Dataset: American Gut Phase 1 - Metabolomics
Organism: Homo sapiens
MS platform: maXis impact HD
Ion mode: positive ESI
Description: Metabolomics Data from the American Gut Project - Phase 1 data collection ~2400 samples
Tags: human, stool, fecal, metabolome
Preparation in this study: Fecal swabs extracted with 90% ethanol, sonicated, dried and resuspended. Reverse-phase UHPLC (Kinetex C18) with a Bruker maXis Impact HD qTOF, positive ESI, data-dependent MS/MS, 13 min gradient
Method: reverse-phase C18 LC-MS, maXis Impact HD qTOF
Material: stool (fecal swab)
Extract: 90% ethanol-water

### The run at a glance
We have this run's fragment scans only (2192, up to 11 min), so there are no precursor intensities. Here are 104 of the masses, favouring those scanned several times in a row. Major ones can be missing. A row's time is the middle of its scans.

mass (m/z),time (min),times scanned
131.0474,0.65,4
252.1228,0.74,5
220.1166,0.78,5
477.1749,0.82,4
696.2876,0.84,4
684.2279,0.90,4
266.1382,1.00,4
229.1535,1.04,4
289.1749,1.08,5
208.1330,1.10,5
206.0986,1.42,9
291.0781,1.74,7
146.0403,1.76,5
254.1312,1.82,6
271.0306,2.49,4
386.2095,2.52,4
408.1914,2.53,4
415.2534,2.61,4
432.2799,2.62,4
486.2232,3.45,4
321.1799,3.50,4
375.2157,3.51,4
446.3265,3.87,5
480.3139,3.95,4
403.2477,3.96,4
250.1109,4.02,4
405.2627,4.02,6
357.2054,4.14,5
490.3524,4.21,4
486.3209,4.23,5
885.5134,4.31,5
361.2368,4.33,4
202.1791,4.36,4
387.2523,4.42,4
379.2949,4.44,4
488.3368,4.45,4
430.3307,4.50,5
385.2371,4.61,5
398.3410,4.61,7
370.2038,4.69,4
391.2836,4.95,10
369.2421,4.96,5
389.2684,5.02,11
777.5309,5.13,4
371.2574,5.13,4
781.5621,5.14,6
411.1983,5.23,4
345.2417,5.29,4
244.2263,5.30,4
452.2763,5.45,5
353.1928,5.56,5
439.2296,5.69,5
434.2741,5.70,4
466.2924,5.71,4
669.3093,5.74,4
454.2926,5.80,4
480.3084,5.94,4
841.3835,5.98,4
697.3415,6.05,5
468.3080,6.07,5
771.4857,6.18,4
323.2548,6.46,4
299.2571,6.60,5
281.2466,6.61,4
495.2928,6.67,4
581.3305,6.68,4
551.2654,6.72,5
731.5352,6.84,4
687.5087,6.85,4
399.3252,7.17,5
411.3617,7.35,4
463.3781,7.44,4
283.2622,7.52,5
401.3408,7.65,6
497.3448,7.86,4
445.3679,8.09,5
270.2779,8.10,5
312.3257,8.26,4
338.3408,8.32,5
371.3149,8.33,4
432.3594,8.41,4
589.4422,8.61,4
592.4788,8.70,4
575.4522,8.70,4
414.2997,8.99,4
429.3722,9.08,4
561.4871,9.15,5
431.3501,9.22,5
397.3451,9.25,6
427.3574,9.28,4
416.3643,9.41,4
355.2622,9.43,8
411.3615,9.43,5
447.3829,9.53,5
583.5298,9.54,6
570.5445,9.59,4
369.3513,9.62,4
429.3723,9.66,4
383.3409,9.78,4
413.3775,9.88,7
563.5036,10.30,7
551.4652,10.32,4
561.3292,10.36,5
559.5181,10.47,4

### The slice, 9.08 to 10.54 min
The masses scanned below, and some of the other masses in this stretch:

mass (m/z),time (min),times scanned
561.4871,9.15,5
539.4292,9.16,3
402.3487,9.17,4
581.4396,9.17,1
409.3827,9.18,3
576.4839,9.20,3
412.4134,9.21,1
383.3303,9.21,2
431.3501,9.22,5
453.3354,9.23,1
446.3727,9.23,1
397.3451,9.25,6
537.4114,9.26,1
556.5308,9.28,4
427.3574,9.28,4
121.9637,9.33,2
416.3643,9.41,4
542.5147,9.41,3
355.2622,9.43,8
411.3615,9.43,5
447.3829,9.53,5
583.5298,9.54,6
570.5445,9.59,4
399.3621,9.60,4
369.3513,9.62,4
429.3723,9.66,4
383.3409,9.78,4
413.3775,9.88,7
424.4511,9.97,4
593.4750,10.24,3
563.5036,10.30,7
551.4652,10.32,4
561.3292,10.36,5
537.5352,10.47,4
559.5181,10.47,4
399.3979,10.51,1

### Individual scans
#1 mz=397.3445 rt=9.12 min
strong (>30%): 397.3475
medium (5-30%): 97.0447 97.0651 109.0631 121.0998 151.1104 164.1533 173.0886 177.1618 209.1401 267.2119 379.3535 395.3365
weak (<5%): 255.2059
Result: Tentative formulas, best first: C28H45O+, score 0.52. Under C28H45O+: fragments: 177.1618 C13H21+, 151.1104 C10H15O+, 121.0998 C9H13+, 109.0631 C7H9O+, 97.0651 C6H9O+.

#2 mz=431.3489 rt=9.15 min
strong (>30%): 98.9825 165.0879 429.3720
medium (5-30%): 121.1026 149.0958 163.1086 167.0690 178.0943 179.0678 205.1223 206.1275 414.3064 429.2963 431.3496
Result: Best ion formula, uncertain: C28H47O3+. A better scan would help confirm this. Some main peaks are unassigned, so the spectrum may be mixed.

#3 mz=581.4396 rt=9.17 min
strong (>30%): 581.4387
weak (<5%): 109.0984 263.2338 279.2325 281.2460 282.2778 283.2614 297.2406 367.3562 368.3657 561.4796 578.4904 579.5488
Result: [M+Na]+ of C32H62O7; a weak lead is CCCCCCCCCCCC(=O)OCCOCCOCCOCCOC(=O)CCCCCCCCCCC or something close to it. Likely class: Glycerolipids. Another ion of the same compound would help confirm this.
Peak formulas, by exact mass: m/z 281.2460 C18H33O2+; m/z 283.2614 C18H35O2+; m/z 297.2406 C18H33O3+; m/z 367.3562 C24H47O2+; m/z 581.4387 precursor

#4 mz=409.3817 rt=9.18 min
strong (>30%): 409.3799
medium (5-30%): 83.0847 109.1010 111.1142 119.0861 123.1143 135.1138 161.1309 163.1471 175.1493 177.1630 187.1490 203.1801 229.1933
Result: Composition C30H49+; not identified further.

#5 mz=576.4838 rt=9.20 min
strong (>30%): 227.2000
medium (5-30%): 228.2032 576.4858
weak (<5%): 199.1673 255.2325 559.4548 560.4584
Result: Elutes with scan 3, and together they fit one molecule, C32H62O7, as [M+Na]+ there and [M+NH4]+ here. [M+NH4]+ of C32H62O7; a weak lead is CCCCCCCCCCCC(=O)OCCOCCOCCOCCOC(=O)CCCCCCCCCCC or something close to it. Likely class: Glycerolipids.
Peak formulas, by exact mass: m/z 199.1673 C12H23O2+; m/z 227.2000 C14H27O2+; m/z 576.4858 precursor

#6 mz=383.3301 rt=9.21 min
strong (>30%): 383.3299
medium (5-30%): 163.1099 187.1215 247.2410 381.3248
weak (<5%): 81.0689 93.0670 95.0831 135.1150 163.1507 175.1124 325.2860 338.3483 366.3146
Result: Composition C27H43O+; not identified further. A better scan would help confirm this.

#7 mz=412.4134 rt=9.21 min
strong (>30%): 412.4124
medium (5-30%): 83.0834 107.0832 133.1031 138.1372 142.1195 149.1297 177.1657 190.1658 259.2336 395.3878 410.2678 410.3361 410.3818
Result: Best ion formula, uncertain: C26H54NO2+. A better scan would help confirm this.

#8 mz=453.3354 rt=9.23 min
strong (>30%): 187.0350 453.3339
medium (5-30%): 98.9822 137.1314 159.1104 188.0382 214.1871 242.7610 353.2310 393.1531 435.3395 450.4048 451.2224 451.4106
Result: Composition C30H45O3+; not identified further. A better scan would help confirm this. Some main peaks are unassigned, so the spectrum may be mixed.

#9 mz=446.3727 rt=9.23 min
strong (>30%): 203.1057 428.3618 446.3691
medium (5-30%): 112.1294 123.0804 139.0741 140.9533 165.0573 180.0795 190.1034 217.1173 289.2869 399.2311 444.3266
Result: Tentative formulas, best first: C27H48N3O2+, score 0.82. If right, neutral C27H47N3O2, [M+H]+. Under C27H48N3O2+: fragment formulas: 428.3618 C27H46N3O+, 289.2869 C21H37+, 203.1057 C13H15O2+, 180.0795 C13H10N+, 139.0741 C8H11O2+, 123.0804 C8H11O+. Neutral losses: H2O to 428.3618.

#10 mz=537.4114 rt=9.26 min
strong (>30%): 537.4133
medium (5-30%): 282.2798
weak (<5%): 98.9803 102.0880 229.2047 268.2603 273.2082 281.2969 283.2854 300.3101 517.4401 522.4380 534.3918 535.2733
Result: Unknown.

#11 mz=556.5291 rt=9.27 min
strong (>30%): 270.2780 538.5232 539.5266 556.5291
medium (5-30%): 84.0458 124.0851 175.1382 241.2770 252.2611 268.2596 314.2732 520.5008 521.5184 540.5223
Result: C34H70NO4+; most likely C34H69NO4 as [M+H]+. No structure assigned.

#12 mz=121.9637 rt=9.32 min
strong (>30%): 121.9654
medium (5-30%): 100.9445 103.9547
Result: Reads as inorganic or metal-containing ion. A better scan would help confirm this.

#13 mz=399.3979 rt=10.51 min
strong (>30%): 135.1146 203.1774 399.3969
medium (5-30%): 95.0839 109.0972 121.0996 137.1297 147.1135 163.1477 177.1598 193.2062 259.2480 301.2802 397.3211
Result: Best ion formula, uncertain: C29H51+.

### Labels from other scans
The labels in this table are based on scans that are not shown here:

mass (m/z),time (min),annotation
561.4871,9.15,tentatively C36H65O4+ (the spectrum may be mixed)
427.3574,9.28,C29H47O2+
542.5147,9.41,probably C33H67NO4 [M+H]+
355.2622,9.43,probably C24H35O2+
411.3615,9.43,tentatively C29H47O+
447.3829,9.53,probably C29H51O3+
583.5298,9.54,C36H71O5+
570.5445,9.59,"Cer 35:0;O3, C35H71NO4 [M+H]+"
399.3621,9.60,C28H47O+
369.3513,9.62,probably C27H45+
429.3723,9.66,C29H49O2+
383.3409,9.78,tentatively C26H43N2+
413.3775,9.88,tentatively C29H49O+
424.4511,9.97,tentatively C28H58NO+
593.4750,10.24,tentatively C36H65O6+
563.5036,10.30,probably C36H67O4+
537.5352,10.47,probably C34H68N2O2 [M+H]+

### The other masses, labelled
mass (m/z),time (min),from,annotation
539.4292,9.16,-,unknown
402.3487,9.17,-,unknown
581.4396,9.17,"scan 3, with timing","probably [M+Na]+ of the molecule that gives 576.4839 (C32H62O7), usually a lab contaminant"
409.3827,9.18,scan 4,probably C30H49+
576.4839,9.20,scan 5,"tentatively CCCCCCCCCCCC(=O)OCCOCCOCCOCCOC(=O)CCCCCCCCCCC or an isomer, C32H62O7 [M+NH4]+, usually a lab contaminant"
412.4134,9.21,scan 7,tentatively C26H54NO2+
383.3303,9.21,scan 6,probably C27H43O+
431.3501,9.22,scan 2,tentatively C28H47O3+ (the spectrum may be mixed)
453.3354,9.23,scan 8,probably C30H45O3+ (the spectrum may be mixed)
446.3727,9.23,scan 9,unknown
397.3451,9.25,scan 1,unknown
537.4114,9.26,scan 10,unknown
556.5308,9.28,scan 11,probably C34H69NO4 [M+H]+
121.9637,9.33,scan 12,probably an inorganic or metal-containing ion
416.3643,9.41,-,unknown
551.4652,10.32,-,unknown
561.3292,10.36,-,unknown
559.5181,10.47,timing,probably [M+Na]+ of the molecule that gives 537.5352 (C34H68N2O2)
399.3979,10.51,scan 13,tentatively C29H51+

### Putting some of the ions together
- At 9.20 min, 2 masses probably come from one molecule, tentatively CCCCCCCCCCCC(=O)OCCOCCOCCOCCOC(=O)CCCCCCCCCCC or an isomer (C32H62O7), usually a lab contaminant: 576.4839 [M+NH4]+ and 581.4396 [M+Na]+.
- At 10.47 min, 2 masses probably come from one molecule, C34H68N2O2: 537.5352 [M+H]+ and 559.5181 [M+Na]+.